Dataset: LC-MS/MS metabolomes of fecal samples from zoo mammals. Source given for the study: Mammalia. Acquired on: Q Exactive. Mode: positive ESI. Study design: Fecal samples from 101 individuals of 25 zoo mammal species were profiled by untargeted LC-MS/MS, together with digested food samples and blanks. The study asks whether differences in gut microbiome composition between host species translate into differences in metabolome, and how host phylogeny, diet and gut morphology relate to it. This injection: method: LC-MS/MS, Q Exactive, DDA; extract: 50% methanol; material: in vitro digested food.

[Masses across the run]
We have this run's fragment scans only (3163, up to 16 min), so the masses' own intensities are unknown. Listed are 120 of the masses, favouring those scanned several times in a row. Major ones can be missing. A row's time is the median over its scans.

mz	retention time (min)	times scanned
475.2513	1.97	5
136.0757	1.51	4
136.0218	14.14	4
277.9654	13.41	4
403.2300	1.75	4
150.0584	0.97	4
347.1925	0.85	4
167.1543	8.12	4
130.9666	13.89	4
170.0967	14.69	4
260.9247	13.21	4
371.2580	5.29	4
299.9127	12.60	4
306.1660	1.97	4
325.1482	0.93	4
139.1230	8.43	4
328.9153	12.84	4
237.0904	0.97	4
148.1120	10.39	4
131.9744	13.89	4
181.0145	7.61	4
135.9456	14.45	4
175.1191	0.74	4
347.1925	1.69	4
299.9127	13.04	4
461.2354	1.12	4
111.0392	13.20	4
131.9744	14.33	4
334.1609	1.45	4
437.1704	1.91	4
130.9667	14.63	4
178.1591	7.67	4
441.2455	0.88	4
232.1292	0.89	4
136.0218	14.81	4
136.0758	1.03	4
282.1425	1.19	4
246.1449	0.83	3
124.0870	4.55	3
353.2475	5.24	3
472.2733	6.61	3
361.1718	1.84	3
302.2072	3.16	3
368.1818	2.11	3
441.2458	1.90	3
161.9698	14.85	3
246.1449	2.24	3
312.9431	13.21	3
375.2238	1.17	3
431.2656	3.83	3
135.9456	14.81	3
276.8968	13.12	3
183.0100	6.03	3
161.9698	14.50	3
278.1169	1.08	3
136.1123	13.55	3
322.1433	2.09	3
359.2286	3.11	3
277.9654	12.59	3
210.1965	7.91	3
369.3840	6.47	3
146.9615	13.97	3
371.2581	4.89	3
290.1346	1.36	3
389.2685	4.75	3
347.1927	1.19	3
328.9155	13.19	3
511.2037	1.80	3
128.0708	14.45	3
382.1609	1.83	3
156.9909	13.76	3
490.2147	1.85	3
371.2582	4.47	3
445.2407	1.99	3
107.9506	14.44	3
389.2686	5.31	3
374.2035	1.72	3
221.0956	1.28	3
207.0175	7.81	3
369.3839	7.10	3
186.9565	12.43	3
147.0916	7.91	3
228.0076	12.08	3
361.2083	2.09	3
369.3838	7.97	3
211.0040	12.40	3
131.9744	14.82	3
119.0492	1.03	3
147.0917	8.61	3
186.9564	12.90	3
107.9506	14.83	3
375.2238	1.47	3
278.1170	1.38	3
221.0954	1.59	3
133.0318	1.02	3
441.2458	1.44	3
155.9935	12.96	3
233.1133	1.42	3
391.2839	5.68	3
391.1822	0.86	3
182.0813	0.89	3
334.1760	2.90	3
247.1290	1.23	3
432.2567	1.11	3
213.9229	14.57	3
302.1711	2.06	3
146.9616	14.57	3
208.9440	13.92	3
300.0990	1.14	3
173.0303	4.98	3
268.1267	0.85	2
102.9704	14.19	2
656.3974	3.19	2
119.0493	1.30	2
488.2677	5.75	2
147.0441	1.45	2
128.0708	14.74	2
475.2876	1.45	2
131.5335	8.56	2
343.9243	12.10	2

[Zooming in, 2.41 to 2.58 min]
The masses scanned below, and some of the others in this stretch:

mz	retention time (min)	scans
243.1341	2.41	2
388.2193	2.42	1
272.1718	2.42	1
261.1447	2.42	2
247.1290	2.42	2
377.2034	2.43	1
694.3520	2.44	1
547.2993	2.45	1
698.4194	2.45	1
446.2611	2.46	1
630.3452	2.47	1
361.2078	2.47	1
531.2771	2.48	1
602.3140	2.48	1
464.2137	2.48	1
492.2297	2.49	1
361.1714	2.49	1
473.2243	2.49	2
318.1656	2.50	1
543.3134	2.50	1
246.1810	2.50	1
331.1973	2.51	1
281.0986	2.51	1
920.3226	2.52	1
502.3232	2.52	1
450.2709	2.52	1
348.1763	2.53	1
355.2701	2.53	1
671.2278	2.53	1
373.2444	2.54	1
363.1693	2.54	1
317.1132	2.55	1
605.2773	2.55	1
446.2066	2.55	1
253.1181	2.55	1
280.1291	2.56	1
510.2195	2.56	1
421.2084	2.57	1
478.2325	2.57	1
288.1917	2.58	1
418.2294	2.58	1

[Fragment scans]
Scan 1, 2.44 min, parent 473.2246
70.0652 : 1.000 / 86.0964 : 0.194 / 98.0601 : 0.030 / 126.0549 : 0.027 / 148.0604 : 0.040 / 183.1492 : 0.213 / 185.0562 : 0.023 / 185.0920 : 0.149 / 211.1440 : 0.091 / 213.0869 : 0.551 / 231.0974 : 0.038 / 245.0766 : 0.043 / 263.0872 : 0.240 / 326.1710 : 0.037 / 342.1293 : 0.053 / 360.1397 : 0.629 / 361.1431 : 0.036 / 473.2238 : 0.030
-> C20H33N4O9+; most likely C20H32N4O9 as [M+H]+. No structure assigned. Likely class: Polypeptides.
Peak formulas, by exact mass:
473.2238 C20H33N4O9+ (precursor)
360.1397 C14H22N3O8+ loss of C6H11NO
342.1293 C14H20N3O7+ loss of C6H13NO2
263.0872 C9H15N2O7+
245.0766 C9H13N2O6+
213.0869 C9H13N2O4+
211.1440 C11H19N2O2+
185.0920 C8H13N2O3+
183.1492 C10H19N2O+
148.0604 C5H10NO4+
86.0964 C5H12N+
70.0652 C4H8N+
Possible structures for C20H32N4O9 [M+H]+ (probability):
CCC(C)C(N)C(=O)N1CCCC1C(=O)NC(CC(=O)O)C(=O)NC(CCC(=O)O)C(=O)O (in silico) 0.09
CC(C)CC(N)C(=O)N1CCCC1C(=O)NC(CC(=O)O)C(=O)NC(CCC(=O)O)C(=O)O (in silico) 0.08
something else 0.83

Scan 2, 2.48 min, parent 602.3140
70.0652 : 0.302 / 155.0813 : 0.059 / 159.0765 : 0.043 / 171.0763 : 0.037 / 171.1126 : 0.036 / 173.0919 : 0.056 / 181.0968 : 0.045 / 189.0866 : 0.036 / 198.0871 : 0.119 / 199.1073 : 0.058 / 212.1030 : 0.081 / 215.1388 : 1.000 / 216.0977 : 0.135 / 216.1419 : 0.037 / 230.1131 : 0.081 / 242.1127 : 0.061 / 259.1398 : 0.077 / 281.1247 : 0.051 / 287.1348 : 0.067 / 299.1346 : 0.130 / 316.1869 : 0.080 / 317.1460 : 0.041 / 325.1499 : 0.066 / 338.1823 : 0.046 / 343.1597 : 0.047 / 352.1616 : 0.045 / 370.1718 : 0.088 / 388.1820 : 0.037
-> C25H44N7O10+; most likely C25H43N7O10 as [M+H]+. No structure assigned.
Peak formulas, by exact mass:
352.1616 C15H22N5O5+
343.1597 C13H27O10+
338.1823 C15H24N5O4+
317.1460 C12H21N4O6+
316.1869 C14H26N3O5+
287.1348 C11H19N4O5+
281.1247 C12H17N4O4+
259.1398 C10H19N4O4+
242.1127 C10H16N3O4+
230.1131 C9H16N3O4+
216.0977 C8H14N3O4+
215.1388 C10H19N2O3+
212.1030 C9H14N3O3+
199.1073 C9H15N2O3+
198.0871 C8H12N3O3+
181.0968 C9H13N2O2+
173.0919 C7H13N2O3+
159.0765 C6H11N2O3+
155.0813 C7H11N2O2+
70.0652 C4H8N+

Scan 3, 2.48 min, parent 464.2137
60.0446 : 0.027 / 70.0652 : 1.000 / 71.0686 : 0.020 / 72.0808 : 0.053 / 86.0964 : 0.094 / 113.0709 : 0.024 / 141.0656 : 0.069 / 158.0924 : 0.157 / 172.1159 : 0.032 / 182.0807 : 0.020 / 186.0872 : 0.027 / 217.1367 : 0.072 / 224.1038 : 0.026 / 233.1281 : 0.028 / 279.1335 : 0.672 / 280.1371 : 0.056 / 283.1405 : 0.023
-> C21H30N5O7+; most likely C21H29N5O7 as [M+H]+. No structure assigned.
Peak formulas, by exact mass:
279.1335 C14H19N2O4+ loss of C7H11N3O3
158.0924 C6H12N3O2+
141.0656 C6H9N2O2+
86.0964 C5H12N+
72.0808 C4H10N+
70.0652 C4H8N+
Possible structures for C21H29N5O7 [M+H]+ (probability):
CC(NC(=O)C(N)CC(N)=O)C(=O)N1CCCC1C(=O)NC(Cc1ccc(O)cc1)C(=O)O (in silico) 0.20
CC(N)C(=O)NC(CC(N)=O)C(=O)N1CCCC1C(=O)NC(Cc1ccc(O)cc1)C(=O)O (in silico) 0.04
something else 0.76

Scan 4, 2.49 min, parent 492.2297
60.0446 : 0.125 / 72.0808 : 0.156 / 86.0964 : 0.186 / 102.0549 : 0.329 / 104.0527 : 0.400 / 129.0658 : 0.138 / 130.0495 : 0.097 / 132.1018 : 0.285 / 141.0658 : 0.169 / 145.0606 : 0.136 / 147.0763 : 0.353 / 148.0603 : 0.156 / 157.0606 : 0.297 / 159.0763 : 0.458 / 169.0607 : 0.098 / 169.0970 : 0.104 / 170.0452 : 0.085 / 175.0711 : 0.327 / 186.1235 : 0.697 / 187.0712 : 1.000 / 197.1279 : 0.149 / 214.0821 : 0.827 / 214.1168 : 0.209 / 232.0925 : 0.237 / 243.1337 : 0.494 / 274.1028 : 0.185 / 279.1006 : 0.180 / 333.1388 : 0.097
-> C19H34N5O10+; most likely C19H33N5O10 as [M+H]+. No structure assigned. Likely class: Polypeptides.
Peak formulas, by exact mass:
274.1028 C10H16N3O6+
243.1337 C11H19N2O4+
232.0925 C8H14N3O5+
214.0821 C8H12N3O4+
197.1279 C10H17N2O2+
187.0712 C7H11N2O4+
186.1235 C8H16N3O2+
175.0711 C6H11N2O4+
169.0970 C8H13N2O2+
169.0607 C7H9N2O3+
159.0763 C6H11N2O3+
157.0606 C6H9N2O3+
148.0603 C5H10NO4+
147.0763 C5H11N2O3+
145.0606 C5H9N2O3+
141.0658 C6H9N2O2+
132.1018 C6H14NO2+
130.0495 C5H8NO3+
129.0658 C5H9N2O2+
102.0549 C4H8NO2+
86.0964 C5H12N+
72.0808 C4H10N+
60.0446 C2H6NO+
Possible structures for C19H33N5O10 [M+H]+ (probability):
CC(C)CC(NC(=O)C(CCC(=O)O)NC(=O)CNC(=O)C(CO)NC(=O)C(N)CO)C(=O)O (in silico) 0.12
something else 0.88

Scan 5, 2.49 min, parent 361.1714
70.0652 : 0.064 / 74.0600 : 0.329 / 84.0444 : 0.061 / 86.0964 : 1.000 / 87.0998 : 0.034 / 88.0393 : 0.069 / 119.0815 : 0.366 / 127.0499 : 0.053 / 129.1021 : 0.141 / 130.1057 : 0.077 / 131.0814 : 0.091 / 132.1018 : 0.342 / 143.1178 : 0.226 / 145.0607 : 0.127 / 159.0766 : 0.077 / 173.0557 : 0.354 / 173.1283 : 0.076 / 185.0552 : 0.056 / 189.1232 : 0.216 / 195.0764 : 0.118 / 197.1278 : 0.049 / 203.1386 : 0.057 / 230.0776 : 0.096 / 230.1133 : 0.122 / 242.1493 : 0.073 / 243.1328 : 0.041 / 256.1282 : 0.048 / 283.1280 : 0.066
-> C14H25N4O7+; most likely C14H24N4O7 as [M+H]+. No structure assigned.
Peak formulas, by exact mass:
283.1280 C13H19N2O5+ loss of CH6N2O2
256.1282 C11H18N3O4+ loss of C3H7NO3
242.1493 C11H20N3O3+ loss of C3H5NO4
230.1133 C9H16N3O4+ loss of C5H9NO3
230.0776 C8H12N3O5+ loss of C6H13NO2
203.1386 C9H19N2O3+ loss of C5H6N2O4
197.1278 C10H17N2O2+ loss of C4H8N2O5
195.0764 C9H11N2O3+ loss of C5H14N2O4
189.1232 C8H17N2O3+ loss of C6H8N2O4
185.0552 C7H9N2O4+ loss of C7H16N2O3
173.1283 C8H17N2O2+ loss of C6H8N2O5
173.0557 C6H9N2O4+ loss of C8H16N2O3
159.0766 C6H11N2O3+
145.0607 C5H9N2O3+
143.1178 C7H15N2O+
132.1018 C6H14NO2+
131.0814 C5H11N2O2+
129.1021 C6H13N2O+
127.0499 C5H7N2O2+
119.0815 C4H11N2O2+
88.0393 C3H6NO2+
86.0964 C5H12N+
84.0444 C4H6NO+
74.0600 C3H8NO+
70.0652 C4H8N+

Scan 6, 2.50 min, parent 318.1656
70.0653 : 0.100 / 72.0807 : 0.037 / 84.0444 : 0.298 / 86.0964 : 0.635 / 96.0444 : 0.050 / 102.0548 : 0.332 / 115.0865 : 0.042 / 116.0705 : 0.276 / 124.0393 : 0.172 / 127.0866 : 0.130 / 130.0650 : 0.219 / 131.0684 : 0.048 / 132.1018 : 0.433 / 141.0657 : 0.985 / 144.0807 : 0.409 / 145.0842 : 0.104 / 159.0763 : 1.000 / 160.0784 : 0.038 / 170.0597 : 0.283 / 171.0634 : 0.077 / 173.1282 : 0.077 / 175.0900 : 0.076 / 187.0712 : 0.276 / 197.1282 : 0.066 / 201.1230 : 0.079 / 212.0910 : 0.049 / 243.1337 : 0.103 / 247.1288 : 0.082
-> C13H24N3O6+; most likely C13H23N3O6 as [M+H]+. No structure assigned. Likely class: Carboxylic acids and derivatives.
Peak formulas, by exact mass:
247.1288 C10H19N2O5+ loss of C3H5NO
243.1337 C11H19N2O4+ loss of C2H5NO2
212.0910 C10H14NO4+ loss of C3H10N2O2
201.1230 C9H17N2O3+ loss of C4H7NO3
197.1282 C10H17N2O2+ loss of C3H7NO4
187.0712 C7H11N2O4+ loss of C6H13NO2
173.1282 C8H17N2O2+ loss of C5H7NO4
170.0597 C11H8NO+
159.0763 C6H11N2O3+ loss of C7H13NO3
144.0807 C10H10N+
141.0657 C6H9N2O2+ loss of C7H15NO4
132.1018 C6H14NO2+ loss of C7H10N2O4
130.0650 C9H8N+
127.0866 C6H11N2O+ loss of C7H13NO5
124.0393 C6H6NO2+ loss of C7H18N2O4
116.0705 C5H10NO2+
115.0865 C5H11N2O+
102.0548 C4H8NO2+
96.0444 C5H6NO+
86.0964 C5H12N+
84.0444 C4H6NO+
70.0653 C4H8N+
Possible structures for C13H23N3O6 [M+H]+ (probability):
Gly-Glu-Leu, CC(C)CC(NC(=O)C(CCC(=O)O)NC(=O)CN)C(=O)O 0.11
Gly-Glu-Ile, CCC(C)C(NC(=O)C(CCC(=O)O)NC(=O)CN)C(=O)O 0.08
something else 0.81

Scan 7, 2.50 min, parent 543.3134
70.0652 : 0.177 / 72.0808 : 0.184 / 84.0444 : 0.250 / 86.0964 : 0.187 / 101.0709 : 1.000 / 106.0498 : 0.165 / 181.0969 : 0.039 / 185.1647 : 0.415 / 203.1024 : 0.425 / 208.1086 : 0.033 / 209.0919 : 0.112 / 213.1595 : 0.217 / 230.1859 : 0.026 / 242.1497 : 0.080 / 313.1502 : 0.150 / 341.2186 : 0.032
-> Tentative composition C24H43N6O8+.
Peak formulas, by exact mass:
313.1502 C13H21N4O5+
242.1497 C11H20N3O3+
213.1595 C11H21N2O2+
209.0919 C10H13N2O3+
203.1024 C8H15N2O4+
185.1647 C10H21N2O+
106.0498 C3H8NO3+
101.0709 C4H9N2O+
86.0964 C5H12N+
84.0444 C4H6NO+
72.0808 C4H10N+
70.0652 C4H8N+

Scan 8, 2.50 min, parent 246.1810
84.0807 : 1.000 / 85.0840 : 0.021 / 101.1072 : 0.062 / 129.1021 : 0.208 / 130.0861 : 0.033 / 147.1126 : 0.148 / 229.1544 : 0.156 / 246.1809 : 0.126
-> The ion is C11H24N3O3+. Likely class: Carboxylic acids and derivatives.
Peak formulas, by exact mass:
246.1809 C11H24N3O3+ (precursor)
229.1544 C11H21N2O3+ loss of NH3
147.1126 C6H15N2O2+ loss of C5H9NO
129.1021 C6H13N2O+ loss of C5H11NO2
101.1072 C5H13N2+ loss of C6H11NO3
84.0807 C5H10N+ loss of C6H14N2O3

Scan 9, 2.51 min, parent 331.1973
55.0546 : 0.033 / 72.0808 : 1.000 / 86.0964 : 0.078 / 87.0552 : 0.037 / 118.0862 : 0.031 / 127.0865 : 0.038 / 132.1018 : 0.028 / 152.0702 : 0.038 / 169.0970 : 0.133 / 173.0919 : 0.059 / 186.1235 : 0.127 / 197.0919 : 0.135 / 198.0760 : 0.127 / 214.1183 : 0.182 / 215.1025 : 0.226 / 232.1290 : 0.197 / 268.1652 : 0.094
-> C14H27N4O5+; most likely C14H26N4O5 as [M+H]+. No structure assigned.
Peak formulas, by exact mass:
268.1652 C13H22N3O3+ loss of CH5NO2
232.1290 C9H18N3O4+ loss of C5H9NO
215.1025 C9H15N2O4+ loss of C5H12N2O
214.1183 C9H16N3O3+ loss of C5H11NO2
198.0760 C9H12NO4+ loss of C5H15N3O
197.0919 C9H13N2O3+ loss of C5H14N2O2
186.1235 C8H16N3O2+ loss of C6H11NO3
173.0919 C7H13N2O3+ loss of C7H14N2O2
169.0970 C8H13N2O2+ loss of C6H14N2O3
86.0964 C5H12N+
72.0808 C4H10N+
Possible structures for C14H26N4O5 [M+H]+ (probability):
Val-Asn-Val, CC(C)C(N)C(=O)NC(CC(N)=O)C(=O)NC(C(=O)O)C(C)C 0.34
something else 0.66

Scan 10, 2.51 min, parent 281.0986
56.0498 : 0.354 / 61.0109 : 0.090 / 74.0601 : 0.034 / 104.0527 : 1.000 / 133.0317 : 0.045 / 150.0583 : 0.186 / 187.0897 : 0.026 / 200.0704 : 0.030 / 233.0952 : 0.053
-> Likely H-met-met-oh, CSCCC(N)C(=O)NC(CCSC)C(=O)O or a close isomer (C10H20N2O3S2, [M+H]+). Likely class: Carboxylic acids and derivatives.
Peak formulas, by exact mass:
233.0952 C9H17N2O3S+ loss of CH4S
150.0583 C5H12NO2S+ loss of C5H9NOS
133.0317 C5H9O2S+ loss of C5H12N2OS
104.0527 C4H10NS+ loss of C6H11NO3S
61.0109 C2H5S+
56.0498 C3H6N+

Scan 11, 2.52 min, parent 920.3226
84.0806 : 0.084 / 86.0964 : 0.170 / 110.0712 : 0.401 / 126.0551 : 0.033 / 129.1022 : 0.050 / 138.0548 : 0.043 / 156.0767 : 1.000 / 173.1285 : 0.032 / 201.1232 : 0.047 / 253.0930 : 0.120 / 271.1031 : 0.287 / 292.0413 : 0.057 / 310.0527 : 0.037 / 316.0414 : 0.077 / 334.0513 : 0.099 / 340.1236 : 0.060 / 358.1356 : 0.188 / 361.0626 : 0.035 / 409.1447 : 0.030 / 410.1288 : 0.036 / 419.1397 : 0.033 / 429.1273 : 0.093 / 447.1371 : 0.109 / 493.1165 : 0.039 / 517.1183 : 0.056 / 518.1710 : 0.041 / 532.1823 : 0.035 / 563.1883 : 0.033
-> Low-mass fragments fit 156.0767 C6H10N3O2+, 129.1022 C6H13N2O+, 110.0712 C5H8N3+, 86.0964 C5H12N+, 84.0806 C5H10N+. Formula: undetermined. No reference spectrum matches.

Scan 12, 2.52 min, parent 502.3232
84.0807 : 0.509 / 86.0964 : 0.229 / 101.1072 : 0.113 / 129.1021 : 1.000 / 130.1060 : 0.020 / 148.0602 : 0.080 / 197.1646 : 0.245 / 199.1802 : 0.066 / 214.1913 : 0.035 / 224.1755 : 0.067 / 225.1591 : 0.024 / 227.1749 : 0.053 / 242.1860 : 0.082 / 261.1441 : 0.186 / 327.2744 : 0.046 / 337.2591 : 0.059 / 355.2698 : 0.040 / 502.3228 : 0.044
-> C23H44N5O7+; most likely C23H43N5O7 as [M+H]+. No structure assigned. Likely class: Polypeptides.
Peak formulas, by exact mass:
502.3228 C23H44N5O7+ (precursor)
355.2698 C18H35N4O3+ loss of C5H9NO4
261.1441 C11H21N2O5+
242.1860 C12H24N3O2+
227.1749 C12H23N2O2+
224.1755 C12H22N3O+
199.1802 C11H23N2O+
197.1646 C11H21N2O+
148.0602 C5H10NO4+
129.1021 C6H13N2O+
101.1072 C5H13N2+
86.0964 C5H12N+
84.0807 C5H10N+

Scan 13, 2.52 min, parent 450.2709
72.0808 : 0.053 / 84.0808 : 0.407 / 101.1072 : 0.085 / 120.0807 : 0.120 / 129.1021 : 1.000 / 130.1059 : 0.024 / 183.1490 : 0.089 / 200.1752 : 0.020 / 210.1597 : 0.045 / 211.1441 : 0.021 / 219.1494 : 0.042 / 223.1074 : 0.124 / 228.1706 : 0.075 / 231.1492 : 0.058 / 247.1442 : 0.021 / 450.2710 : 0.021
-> Tentative composition C22H36N5O5+.
Peak formulas, by exact mass:
450.2710 C22H36N5O5+ (precursor)
231.1492 C14H19N2O+
228.1706 C11H22N3O2+
223.1074 C11H15N2O3+
219.1494 C13H19N2O+
210.1597 C11H20N3O+
183.1490 C10H19N2O+
129.1021 C6H13N2O+
120.0807 C8H10N+
101.1072 C5H13N2+
84.0808 C5H10N+
72.0808 C4H10N+

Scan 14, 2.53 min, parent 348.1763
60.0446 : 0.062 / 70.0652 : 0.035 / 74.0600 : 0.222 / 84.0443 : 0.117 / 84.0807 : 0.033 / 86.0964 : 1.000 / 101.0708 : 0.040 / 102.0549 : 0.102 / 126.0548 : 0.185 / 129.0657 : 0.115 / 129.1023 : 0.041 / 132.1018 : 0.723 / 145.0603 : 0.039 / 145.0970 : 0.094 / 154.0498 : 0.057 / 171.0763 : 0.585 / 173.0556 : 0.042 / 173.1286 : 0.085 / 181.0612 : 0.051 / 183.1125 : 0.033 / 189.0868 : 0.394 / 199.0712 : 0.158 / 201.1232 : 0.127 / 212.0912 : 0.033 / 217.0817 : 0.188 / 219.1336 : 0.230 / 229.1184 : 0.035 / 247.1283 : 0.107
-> C14H26N3O7+; most likely C14H25N3O7 as [M+H]+. No structure assigned.
Peak formulas, by exact mass:
247.1283 C10H19N2O5+ loss of C4H7NO2
219.1336 C9H19N2O4+ loss of C5H7NO3
217.0817 C8H13N2O5+ loss of C6H13NO2
201.1232 C9H17N2O3+ loss of C5H9NO4
199.0712 C8H11N2O4+ loss of C6H15NO3
189.0868 C7H13N2O4+ loss of C7H13NO3
181.0612 C8H9N2O3+
173.1286 C8H17N2O2+ loss of C6H9NO5
173.0556 C6H9N2O4+ loss of C8H17NO3
171.0763 C7H11N2O3+ loss of C7H15NO4
154.0498 C7H8NO3+ loss of C7H18N2O4
145.0970 C6H13N2O2+
132.1018 C6H14NO2+
129.1023 C6H13N2O+
129.0657 C5H9N2O2+
126.0548 C6H8NO2+
102.0549 C4H8NO2+
101.0708 C4H9N2O+
86.0964 C5H12N+
84.0443 C4H6NO+
74.0600 C3H8NO+
60.0446 C2H6NO+

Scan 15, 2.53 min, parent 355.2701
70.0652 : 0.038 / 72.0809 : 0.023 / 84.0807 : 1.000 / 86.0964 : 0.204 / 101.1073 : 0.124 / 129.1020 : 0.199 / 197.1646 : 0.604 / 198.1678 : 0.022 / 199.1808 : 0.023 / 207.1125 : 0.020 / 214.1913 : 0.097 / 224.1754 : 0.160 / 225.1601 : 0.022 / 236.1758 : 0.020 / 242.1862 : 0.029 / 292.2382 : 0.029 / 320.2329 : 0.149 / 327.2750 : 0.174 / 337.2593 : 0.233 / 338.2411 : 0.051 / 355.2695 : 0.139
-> C18H35N4O3+; most likely C18H34N4O3 as [M+H]+. No structure assigned.
Peak formulas, by exact mass:
355.2695 C18H35N4O3+ (precursor)
337.2593 C18H33N4O2+ loss of H2O
327.2750 C17H35N4O2+ loss of CO
320.2329 C18H30N3O2+ loss of H2O + NH3
224.1754 C12H22N3O+ loss of C6H13NO2
214.1913 C11H24N3O+ loss of C7H11NO2
197.1646 C11H21N2O+ loss of C7H14N2O2
129.1020 C6H13N2O+
101.1073 C5H13N2+
86.0964 C5H12N+
84.0807 C5H10N+

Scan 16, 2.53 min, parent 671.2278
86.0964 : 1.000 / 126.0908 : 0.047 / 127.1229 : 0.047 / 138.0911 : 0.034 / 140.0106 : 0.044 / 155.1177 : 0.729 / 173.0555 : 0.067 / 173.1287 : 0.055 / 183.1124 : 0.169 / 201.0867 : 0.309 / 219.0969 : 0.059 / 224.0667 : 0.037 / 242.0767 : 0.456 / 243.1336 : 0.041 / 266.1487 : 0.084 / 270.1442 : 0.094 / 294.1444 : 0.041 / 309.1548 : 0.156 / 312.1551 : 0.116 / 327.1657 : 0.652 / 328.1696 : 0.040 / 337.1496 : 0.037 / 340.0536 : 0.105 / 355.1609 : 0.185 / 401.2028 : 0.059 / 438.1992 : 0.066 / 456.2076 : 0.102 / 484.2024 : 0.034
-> Low-mass fragments fit 173.1287 C8H17N2O2+, 173.0555 C6H9N2O4+, 155.1177 C8H15N2O+, 86.0964 C5H12N+. Formula: undetermined. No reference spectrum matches.

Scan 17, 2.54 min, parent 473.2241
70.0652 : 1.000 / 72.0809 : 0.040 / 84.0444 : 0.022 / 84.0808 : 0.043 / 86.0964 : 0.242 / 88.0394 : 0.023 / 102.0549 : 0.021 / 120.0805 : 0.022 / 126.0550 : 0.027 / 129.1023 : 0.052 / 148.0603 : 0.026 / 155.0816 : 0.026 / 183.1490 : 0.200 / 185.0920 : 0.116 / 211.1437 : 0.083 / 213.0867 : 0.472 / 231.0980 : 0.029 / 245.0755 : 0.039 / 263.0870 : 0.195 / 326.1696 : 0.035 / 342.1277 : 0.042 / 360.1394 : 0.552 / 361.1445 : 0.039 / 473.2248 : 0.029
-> C20H33N4O9+; most likely C20H32N4O9 as [M+H]+. No structure assigned. Likely class: Polypeptides.
Peak formulas, by exact mass:
473.2248 C20H33N4O9+ (precursor)
360.1394 C14H22N3O8+ loss of C6H11NO
263.0870 C9H15N2O7+
213.0867 C9H13N2O4+
211.1437 C11H19N2O2+
185.0920 C8H13N2O3+
183.1490 C10H19N2O+
129.1023 C6H13N2O+
86.0964 C5H12N+
84.0808 C5H10N+
72.0809 C4H10N+
70.0652 C4H8N+
Possible structures for C20H32N4O9 [M+H]+ (probability):
CCC(C)C(N)C(=O)N1CCCC1C(=O)NC(CC(=O)O)C(=O)NC(CCC(=O)O)C(=O)O (in silico) 0.09
CC(C)CC(N)C(=O)N1CCCC1C(=O)NC(CC(=O)O)C(=O)NC(CCC(=O)O)C(=O)O (in silico) 0.08
something else 0.83

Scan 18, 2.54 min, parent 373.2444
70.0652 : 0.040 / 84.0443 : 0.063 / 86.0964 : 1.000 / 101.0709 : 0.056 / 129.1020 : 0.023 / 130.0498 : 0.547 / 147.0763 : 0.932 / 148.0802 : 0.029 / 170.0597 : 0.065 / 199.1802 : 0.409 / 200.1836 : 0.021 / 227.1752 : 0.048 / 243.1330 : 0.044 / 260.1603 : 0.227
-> Tentatively Ile-Ile-Gln, CCC(C)C(N)C(=O)NC(C(=O)NC(CCC(N)=O)C(=O)O)C(C)CC or a related isomer (C17H32N4O5, [M+H]+).
Peak formulas, by exact mass:
260.1603 C11H22N3O4+ loss of C6H11NO
243.1330 C11H19N2O4+ loss of C6H14N2O
227.1752 C12H23N2O2+ loss of C5H10N2O3
199.1802 C11H23N2O+ loss of C6H10N2O4
170.0597 C11H8NO+
147.0763 C5H11N2O3+
130.0498 C5H8NO3+
101.0709 C4H9N2O+
86.0964 C5H12N+
84.0443 C4H6NO+
Possible structures for C17H32N4O5 [M+H]+ (probability):
Ile-Ile-Gln, CCC(C)C(N)C(=O)NC(C(=O)NC(CCC(N)=O)C(=O)O)C(C)CC 0.12
Ile-Leu-Gln, CCC(C)C(N)C(=O)NC(CC(C)C)C(=O)NC(CCC(N)=O)C(=O)O 0.04
Leu-Leu-Gln, CC(C)CC(N)C(=O)NC(CC(C)C)C(=O)NC(CCC(N)=O)C(=O)O 0.03
something else 0.81

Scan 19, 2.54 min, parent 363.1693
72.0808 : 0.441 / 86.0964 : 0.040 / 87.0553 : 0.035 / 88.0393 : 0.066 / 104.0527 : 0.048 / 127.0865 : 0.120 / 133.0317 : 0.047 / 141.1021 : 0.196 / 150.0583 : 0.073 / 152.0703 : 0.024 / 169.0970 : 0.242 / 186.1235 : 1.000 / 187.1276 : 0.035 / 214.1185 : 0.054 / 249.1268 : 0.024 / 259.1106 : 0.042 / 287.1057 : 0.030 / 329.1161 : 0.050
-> Tentatively Asn-Val-Met, CSCCC(NC(=O)C(NC(=O)C(N)CC(N)=O)C(C)C)C(=O)O or a related isomer (C14H26N4O5S, [M+H]+). Likely class: Polypeptides.
Peak formulas, by exact mass:
259.1106 C11H19N2O3S+ loss of C3H8N2O2
214.1185 C9H16N3O3+ loss of C5H11NO2S
186.1235 C8H16N3O2+ loss of C6H11NO3S
169.0970 C8H13N2O2+ loss of C6H14N2O3S
150.0583 C5H12NO2S+
141.1021 C7H13N2O+
133.0317 C5H9O2S+
127.0865 C6H11N2O+
104.0527 C4H10NS+
88.0393 C3H6NO2+
86.0964 C5H12N+
72.0808 C4H10N+

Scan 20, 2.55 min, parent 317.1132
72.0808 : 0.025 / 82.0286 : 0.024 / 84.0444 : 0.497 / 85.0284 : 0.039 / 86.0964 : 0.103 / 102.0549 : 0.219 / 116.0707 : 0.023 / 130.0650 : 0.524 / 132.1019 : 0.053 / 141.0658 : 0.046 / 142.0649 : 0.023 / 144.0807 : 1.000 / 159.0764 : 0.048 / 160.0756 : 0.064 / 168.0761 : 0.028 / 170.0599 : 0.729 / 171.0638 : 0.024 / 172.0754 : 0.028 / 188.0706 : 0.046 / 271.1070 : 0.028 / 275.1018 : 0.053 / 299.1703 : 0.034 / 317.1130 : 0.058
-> The ion is C16H17N2O5+.
Peak formulas, by exact mass:
317.1130 C16H17N2O5+ (precursor)
275.1018 C14H15N2O4+ loss of C2H2O
188.0706 C11H10NO2+ loss of C5H7NO3
170.0599 C11H8NO+ loss of C5H9NO4
160.0756 C10H10NO+ loss of C6H7NO4
159.0764 C6H11N2O3+ loss of C10H6O2
144.0807 C10H10N+ loss of C6H7NO5
141.0658 C6H9N2O2+ loss of C10H8O3
130.0650 C9H8N+ loss of C7H9NO5
102.0549 C4H8NO2+
84.0444 C4H6NO+

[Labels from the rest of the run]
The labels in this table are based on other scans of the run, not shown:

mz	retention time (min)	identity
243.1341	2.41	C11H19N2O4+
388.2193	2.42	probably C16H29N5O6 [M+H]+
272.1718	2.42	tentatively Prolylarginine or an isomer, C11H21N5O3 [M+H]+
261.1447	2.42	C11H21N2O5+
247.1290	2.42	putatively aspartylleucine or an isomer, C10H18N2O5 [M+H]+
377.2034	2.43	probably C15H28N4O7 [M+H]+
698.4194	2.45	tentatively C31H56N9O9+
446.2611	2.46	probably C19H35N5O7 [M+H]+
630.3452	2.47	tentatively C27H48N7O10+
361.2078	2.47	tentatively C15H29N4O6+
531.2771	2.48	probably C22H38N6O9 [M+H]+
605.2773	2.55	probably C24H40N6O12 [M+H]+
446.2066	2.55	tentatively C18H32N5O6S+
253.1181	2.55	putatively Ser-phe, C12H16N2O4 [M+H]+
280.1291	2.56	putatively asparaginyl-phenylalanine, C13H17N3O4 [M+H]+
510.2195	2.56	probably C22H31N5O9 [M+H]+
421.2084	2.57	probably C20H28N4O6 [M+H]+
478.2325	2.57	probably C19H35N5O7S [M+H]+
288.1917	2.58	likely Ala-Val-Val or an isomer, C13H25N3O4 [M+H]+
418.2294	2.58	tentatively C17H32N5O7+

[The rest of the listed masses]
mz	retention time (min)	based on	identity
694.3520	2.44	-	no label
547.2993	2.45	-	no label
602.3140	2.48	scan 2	probably C25H43N7O10 [M+H]+
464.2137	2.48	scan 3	probably C21H29N5O7 [M+H]+
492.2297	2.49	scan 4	probably C19H33N5O10 [M+H]+
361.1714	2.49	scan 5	probably C14H24N4O7 [M+H]+
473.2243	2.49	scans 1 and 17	probably C20H32N4O9 [M+H]+
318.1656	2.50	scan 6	probably C13H23N3O6 [M+H]+
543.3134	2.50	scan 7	tentatively C24H43N6O8+
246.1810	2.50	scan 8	C11H24N3O3+
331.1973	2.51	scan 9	probably C14H26N4O5 [M+H]+
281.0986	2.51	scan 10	likely H-met-met-oh or an isomer, C10H20N2O3S2 [M+H]+
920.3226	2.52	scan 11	no label
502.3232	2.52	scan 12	probably C23H43N5O7 [M+H]+
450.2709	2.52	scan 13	tentatively C22H36N5O5+
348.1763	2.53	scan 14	probably C14H25N3O7 [M+H]+
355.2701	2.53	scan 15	probably C18H34N4O3 [M+H]+
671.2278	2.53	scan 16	no label
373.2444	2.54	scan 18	tentatively Ile-Ile-Gln or an isomer, C17H32N4O5 [M+H]+
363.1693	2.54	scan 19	tentatively Asn-Val-Met or an isomer, C14H26N4O5S [M+H]+
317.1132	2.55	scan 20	C16H17N2O5+